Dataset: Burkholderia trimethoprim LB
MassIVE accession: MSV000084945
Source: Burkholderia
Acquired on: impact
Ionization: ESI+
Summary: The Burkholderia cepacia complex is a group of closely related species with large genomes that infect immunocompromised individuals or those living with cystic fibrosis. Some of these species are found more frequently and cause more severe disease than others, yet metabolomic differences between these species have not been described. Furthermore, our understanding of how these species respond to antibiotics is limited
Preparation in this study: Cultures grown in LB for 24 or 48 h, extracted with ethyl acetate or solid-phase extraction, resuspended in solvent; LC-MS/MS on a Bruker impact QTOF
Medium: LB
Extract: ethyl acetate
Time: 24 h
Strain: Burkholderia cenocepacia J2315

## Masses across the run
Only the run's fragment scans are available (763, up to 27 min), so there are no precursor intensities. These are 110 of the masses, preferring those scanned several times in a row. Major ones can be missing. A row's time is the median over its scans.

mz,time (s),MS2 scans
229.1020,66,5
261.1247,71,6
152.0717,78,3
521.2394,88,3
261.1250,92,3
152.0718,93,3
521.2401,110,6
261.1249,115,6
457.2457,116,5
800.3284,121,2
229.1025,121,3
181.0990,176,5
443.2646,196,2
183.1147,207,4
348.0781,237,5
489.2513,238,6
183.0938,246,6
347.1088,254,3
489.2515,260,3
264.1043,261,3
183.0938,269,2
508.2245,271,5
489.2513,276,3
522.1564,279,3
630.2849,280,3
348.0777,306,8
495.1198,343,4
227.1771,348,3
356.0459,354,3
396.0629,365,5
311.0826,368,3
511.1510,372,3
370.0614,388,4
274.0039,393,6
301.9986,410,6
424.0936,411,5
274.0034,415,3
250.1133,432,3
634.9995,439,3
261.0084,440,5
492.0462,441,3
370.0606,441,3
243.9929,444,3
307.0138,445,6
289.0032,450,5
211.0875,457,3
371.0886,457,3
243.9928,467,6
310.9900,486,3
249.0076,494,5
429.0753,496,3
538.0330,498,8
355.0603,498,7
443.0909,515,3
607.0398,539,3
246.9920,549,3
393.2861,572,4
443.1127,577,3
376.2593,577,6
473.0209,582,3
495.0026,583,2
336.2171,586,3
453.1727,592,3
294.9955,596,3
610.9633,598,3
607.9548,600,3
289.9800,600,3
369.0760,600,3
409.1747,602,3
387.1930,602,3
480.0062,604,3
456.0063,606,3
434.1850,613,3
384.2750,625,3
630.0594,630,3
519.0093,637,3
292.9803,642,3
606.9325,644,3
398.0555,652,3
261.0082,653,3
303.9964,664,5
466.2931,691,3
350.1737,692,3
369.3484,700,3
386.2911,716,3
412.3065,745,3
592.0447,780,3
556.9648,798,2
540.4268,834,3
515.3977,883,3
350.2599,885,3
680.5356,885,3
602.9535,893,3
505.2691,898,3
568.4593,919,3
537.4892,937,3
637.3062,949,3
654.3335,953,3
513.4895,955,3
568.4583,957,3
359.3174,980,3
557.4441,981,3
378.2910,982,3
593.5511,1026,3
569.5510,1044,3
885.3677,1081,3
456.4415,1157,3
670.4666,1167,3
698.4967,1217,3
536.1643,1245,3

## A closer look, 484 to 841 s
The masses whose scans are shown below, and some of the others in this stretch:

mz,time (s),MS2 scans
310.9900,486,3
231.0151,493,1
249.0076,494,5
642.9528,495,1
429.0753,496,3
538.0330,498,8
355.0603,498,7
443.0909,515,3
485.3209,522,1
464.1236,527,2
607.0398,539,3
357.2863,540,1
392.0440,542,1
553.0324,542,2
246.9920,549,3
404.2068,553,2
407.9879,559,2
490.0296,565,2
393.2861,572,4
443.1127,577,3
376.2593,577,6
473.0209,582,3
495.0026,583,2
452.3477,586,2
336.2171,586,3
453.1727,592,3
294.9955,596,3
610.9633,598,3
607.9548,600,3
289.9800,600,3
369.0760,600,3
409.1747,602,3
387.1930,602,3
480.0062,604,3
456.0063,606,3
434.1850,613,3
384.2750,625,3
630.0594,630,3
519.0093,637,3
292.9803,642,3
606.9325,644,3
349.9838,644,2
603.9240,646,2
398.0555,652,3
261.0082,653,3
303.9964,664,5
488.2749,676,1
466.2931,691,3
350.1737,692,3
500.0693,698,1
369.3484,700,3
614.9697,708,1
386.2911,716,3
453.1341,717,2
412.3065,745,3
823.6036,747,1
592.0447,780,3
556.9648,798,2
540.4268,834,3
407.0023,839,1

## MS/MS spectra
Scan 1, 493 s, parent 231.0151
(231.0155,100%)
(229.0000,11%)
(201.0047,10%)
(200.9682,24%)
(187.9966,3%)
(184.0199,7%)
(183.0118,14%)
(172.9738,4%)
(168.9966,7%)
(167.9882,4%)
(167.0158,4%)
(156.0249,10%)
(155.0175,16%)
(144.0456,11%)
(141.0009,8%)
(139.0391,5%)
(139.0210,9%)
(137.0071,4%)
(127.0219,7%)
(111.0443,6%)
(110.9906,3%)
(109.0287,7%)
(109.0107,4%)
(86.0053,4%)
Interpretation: C9H11O3S2+; most likely C9H10O3S2 as [M+H]+. No structure assigned.
Assigned peaks:
- 109.0107: C6H5S+
- 109.0287: C6H5O2+
- 110.9906: C5H3OS+
- 111.0443: C6H7O2+
- 127.0219: C6H7OS+
- 137.0071: C7H5OS+
- 139.0210: C7H7OS+
- 139.0391: C7H7O3+
- 141.0009: C6H5O2S+
- 155.0175: C7H7O2S+
- 167.0158: C8H7O2S+
- 168.9966: C7H5O3S+
- 172.9738: C6H5O2S2+
- 183.0118: C8H7O3S+
- 200.9682: C7H5O3S2+
- 201.0047: C8H9O2S2+
- 231.0155: C9H11O3S2+ (precursor)
Chance of each structure for C9H10O3S2 [M+H]+:
- COC1=CC(=O)C(SC)=C(SC)C1=O: 0.13
- COC1=C(SC)C(=O)C=C(SC)C1=O (in silico): 0.03
- COC1=C(SC)C(=O)C(SC)=CC1=O (in silico): 0.03
- something else: 0.81

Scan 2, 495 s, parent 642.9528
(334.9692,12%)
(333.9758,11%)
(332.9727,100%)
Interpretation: Reads as inorganic or metal-containing ion.

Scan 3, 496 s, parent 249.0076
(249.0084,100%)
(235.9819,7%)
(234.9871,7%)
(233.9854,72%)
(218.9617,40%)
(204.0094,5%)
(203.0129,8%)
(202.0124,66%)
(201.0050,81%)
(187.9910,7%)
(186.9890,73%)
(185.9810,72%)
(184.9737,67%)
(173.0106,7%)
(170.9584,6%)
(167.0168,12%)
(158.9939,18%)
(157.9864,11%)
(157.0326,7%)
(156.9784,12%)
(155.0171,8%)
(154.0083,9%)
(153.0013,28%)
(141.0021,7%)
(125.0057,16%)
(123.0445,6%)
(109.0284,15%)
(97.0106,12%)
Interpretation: C9H13O2S3+; most likely C9H12O2S3 as [M+H]+. No structure assigned.
Assigned peaks:
- 97.0106: C5H5S+
- 109.0284: C6H5O2+
- 123.0445: C7H7O2+
- 125.0057: C6H5OS+
- 141.0021: C6H5O2S+
- 153.0013: C7H5O2S+
- 155.0171: C7H7O2S+
- 156.9784: C6H5OS2+
- 157.0326: C7H9O2S+
- 158.9939: C6H7OS2+
- 167.0168: C8H7O2S+
- 173.0106: C7H9OS2+
- 184.9737: C7H5O2S2+
- 186.9890: C7H7O2S2+
- 201.0050: C8H9O2S2+
- 218.9617: C7H7O2S3+
- 249.0084: C9H13O2S3+ (precursor)

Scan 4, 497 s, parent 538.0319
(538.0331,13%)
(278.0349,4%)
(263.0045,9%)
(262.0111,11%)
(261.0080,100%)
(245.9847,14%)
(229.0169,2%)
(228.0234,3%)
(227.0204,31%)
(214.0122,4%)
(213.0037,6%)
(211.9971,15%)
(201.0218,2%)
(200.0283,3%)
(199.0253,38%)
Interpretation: Ranked ion formulas (unconfirmed): C21H16NO14S+ 0.09.

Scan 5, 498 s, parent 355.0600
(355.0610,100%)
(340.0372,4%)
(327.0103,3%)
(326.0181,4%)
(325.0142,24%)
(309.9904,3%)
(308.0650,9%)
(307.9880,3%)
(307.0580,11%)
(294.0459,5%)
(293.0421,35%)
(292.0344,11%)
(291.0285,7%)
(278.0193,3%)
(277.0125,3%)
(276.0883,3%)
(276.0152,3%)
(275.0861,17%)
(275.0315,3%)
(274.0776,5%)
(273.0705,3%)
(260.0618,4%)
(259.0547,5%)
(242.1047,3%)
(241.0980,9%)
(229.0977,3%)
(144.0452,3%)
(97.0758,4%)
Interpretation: C15H19N2O2S3+; most likely C15H18N2O2S3 as [M+H]+. No structure assigned.
Assigned peaks:
- 97.0758: C5H9N2+
- 144.0452: C9H6NO+
- 259.0547: C13H11N2O2S+
- 273.0705: C14H13N2O2S+
- 275.0315: C13H11N2OS2+
- 275.0861: C14H15N2O2S+
- 276.0152: C13H10NO2S2+
- 293.0421: C13H13N2O2S2+
- 307.0580: C14H15N2O2S2+
- 325.0142: C13H13N2O2S3+

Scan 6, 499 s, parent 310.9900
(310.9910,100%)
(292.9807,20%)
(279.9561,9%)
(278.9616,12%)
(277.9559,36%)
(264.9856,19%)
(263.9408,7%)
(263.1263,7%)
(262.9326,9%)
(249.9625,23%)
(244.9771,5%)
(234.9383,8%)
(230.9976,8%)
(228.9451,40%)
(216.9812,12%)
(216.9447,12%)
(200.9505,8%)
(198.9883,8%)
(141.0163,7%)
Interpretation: Reads as inorganic or metal-containing ion.

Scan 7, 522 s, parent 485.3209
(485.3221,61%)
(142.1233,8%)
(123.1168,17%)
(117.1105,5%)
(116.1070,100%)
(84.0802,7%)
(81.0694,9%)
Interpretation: Best ion formula, uncertain: C25H45N2O7+.
Assigned peaks:
- 81.0694: C6H9+
- 84.0802: C5H10N+
- 116.1070: C6H14NO+
- 123.1168: C9H15+
- 142.1233: C8H16NO+
- 485.3221: C25H45N2O7+ (precursor)

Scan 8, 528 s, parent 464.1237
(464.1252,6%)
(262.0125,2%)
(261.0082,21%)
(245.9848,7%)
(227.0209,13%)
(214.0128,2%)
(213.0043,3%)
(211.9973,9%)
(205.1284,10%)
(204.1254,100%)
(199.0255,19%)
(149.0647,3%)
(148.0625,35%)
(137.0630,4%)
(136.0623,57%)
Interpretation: Ranked ion formulas (unconfirmed): C18H26NO11S+ 0.18.

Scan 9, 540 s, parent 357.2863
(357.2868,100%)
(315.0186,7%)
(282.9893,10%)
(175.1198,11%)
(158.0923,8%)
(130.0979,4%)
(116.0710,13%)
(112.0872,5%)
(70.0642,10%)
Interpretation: C18H37N4O3+; most likely C18H36N4O3 as [M+H]+. No structure assigned.
Assigned peaks:
- 70.0642: C4H8N+
- 112.0872: C5H10N3+
- 116.0710: C5H10NO2+
- 130.0979: C5H12N3O+
- 158.0923: C6H12N3O2+
- 175.1198: C6H15N4O2+
- 357.2868: C18H37N4O3+ (precursor)
Chance of each structure for C18H36N4O3 [M+H]+:
- Arg-C12:0, CCCCCCCCCCCC(=O)NC(CCCNC(=N)N)C(=O)O: 0.20
- 2-amino-5-[carbamimidoyl(dodecanoyl)amino]pentanoic acid, CCCCCCCCCCCC(=O)N(CCCC(N)C(=O)O)C(=N)N: 0.12
- CCCCCCCCCCCC(=O)OC(=O)C(N)CCCN=C(N)N: 0.05
- something else: 0.63

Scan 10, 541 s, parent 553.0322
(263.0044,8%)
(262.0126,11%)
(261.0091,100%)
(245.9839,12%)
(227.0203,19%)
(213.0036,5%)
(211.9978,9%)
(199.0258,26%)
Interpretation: Ranked ion formulas (unconfirmed): C22H17O15S+ 0.45.

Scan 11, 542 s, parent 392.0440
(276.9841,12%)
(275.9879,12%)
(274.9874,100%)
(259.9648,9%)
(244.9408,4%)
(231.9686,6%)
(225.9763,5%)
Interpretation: Reads as inorganic or metal-containing ion.

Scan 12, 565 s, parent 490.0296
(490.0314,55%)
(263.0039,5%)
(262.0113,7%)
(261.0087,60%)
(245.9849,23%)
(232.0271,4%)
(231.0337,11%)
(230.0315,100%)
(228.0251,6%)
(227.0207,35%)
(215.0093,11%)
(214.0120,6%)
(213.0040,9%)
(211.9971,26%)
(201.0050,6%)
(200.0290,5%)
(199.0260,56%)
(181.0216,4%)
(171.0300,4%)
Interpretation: Ranked ion formulas (unconfirmed): C12H18N3O14P2+ 0.19.

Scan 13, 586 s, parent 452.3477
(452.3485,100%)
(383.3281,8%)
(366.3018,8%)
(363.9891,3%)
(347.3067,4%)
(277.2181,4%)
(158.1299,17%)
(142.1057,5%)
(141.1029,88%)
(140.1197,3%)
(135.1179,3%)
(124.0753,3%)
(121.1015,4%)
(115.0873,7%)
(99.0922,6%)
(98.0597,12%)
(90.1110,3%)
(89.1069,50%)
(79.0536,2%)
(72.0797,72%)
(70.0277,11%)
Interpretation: Fragments with one fitting formula: 115.0873 C5H11N2O+, 99.0922 C5H11N2+, 89.1069 C4H13N2+, 72.0797 C4H10N+, 70.0277 C3H4NO+.

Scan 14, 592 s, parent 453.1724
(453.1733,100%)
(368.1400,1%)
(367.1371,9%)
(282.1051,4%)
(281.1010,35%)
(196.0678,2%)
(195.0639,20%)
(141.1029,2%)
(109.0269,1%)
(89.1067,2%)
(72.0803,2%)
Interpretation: [M+Na]+ of C20H30O10; best candidate, uncertain: CC1CC(=O)OC(C)CC(=O)OC(C)CC(=O)OC(C)CC(=O)OC(C)CC(=O)O1. Class: Carboxylic acids and derivatives.
Assigned peaks:
- 109.0269: C4H6NaO2+
- 195.0639: C8H12NaO4+
- 453.1733: C20H30NaO10+ (precursor)
Chance of each structure for C20H30O10 [M+Na]+:
- CC1CC(=O)OC(C)CC(=O)OC(C)CC(=O)OC(C)CC(=O)OC(C)CC(=O)O1: 0.51
- CCC1OC(=O)C(CC)OC(=O)C(CC)OC(=O)C(CC)OC(=O)C(CC)OC1=O: 0.04
- something else: 0.45

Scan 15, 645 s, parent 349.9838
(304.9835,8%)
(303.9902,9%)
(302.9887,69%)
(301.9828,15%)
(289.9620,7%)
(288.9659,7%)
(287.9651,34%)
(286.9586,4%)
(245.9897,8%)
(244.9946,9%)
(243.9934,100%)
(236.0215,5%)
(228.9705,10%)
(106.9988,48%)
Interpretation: Losses from the precursor: CH4S to 301.9828. Ranked ion formulas (unconfirmed): C10H8NO11S+ 0.14.

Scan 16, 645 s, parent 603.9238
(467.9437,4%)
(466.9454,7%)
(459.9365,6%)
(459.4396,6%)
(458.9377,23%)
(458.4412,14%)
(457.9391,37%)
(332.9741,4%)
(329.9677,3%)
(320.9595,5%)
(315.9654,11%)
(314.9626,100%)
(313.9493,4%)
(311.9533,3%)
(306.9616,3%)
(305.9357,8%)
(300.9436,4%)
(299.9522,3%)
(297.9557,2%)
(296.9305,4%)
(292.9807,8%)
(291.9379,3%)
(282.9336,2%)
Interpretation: Reads as inorganic or metal-containing ion.

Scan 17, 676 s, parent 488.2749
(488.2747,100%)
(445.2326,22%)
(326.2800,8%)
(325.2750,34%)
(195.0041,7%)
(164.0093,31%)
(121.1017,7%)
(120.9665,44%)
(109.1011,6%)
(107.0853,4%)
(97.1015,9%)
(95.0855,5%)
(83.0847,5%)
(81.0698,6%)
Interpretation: The ion is C22H44NNaO7P+.
Assigned peaks:
- 83.0847: C6H11+
- 97.1015: C7H13+
- 121.1017: C9H13+
- 164.0093: C2H8NNaO4P+
- 445.2326: C20H39NaO7P+
- 488.2747: C22H44NNaO7P+ (precursor)

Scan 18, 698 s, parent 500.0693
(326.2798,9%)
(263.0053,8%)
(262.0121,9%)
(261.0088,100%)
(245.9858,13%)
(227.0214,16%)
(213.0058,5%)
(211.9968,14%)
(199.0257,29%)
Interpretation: Ranked ion formulas (unconfirmed): C19H18NO15+ 0.25.

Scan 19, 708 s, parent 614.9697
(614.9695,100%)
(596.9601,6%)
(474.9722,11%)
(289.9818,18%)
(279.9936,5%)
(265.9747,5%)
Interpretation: Reads as inorganic or metal-containing ion.

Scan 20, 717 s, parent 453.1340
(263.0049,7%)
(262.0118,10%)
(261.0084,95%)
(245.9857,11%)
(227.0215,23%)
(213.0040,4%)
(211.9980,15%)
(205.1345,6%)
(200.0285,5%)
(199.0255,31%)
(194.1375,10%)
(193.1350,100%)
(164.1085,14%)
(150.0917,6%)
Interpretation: Ranked ion formulas (unconfirmed): C20H25N2O8S+ 0.11.

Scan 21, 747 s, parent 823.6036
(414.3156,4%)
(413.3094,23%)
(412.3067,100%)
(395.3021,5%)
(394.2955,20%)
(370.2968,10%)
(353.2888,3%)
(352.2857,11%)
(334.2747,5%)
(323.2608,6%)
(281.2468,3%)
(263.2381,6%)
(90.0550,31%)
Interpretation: The ion is C46H83N2O10+.
Assigned peaks:
- 90.0550: C3H8NO2+
- 263.2381: C18H31O+
- 323.2608: C20H35O3+
- 334.2747: C21H36NO2+
- 352.2857: C21H38NO3+
- 370.2968: C21H40NO4+
- 394.2955: C23H40NO4+
- 395.3021: C20H43O7+

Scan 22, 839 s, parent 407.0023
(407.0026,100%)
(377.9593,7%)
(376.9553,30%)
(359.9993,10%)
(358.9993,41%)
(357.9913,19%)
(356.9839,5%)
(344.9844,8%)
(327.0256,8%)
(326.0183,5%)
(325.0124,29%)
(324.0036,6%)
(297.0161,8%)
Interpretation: Losses from the precursor: CH4S to 358.9993. Ranked ion formulas (unconfirmed): C16H11N2O7S2+ 0.09.

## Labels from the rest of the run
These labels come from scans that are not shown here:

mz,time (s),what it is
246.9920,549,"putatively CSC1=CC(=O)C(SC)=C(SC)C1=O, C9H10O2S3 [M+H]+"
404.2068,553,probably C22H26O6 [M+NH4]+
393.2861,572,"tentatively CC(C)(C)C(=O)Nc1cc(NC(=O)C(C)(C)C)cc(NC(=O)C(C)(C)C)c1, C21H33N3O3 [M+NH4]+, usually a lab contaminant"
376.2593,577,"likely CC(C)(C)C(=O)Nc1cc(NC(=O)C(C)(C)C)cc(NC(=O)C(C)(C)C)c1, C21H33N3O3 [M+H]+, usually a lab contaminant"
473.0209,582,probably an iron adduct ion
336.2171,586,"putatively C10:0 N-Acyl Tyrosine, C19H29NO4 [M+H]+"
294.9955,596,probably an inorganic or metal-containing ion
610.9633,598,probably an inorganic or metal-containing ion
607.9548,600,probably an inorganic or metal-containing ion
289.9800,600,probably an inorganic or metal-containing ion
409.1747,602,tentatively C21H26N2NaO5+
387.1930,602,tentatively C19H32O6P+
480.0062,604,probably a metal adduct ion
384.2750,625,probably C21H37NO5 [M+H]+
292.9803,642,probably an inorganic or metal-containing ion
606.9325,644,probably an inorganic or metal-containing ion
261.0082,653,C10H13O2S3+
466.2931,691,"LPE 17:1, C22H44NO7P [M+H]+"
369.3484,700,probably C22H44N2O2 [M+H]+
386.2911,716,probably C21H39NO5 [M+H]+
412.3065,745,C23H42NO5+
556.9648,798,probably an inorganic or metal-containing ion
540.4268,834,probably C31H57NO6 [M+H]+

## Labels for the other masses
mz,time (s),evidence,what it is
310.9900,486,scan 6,probably an inorganic or metal-containing ion
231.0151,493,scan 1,probably C9H10O3S2 [M+H]+
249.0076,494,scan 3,probably C9H12O2S3 [M+H]+
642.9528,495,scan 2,probably an inorganic or metal-containing ion
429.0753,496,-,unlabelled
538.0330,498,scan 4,unlabelled
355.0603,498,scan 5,probably C15H18N2O2S3 [M+H]+
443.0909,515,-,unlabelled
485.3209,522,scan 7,tentatively C25H45N2O7+
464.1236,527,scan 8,unlabelled
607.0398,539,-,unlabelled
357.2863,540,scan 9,probably C18H36N4O3 [M+H]+
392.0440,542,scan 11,probably an inorganic or metal-containing ion
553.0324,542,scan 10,unlabelled
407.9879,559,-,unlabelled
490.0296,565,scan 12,unlabelled
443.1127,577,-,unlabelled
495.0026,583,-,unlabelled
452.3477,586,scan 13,unlabelled
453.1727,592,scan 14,"tentatively CC1CC(=O)OC(C)CC(=O)OC(C)CC(=O)OC(C)CC(=O)OC(C)CC(=O)O1, C20H30O10 [M+Na]+, usually a lab contaminant"
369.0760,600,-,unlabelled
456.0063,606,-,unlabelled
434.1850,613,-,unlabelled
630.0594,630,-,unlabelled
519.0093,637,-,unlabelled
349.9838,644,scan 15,unlabelled
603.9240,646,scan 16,probably an inorganic or metal-containing ion
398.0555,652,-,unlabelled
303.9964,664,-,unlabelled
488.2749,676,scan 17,C22H44NNaO7P+
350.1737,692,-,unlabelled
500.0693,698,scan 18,unlabelled
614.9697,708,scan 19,probably an inorganic or metal-containing ion
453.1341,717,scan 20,unlabelled
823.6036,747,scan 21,C46H83N2O10+
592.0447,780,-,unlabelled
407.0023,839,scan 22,unlabelled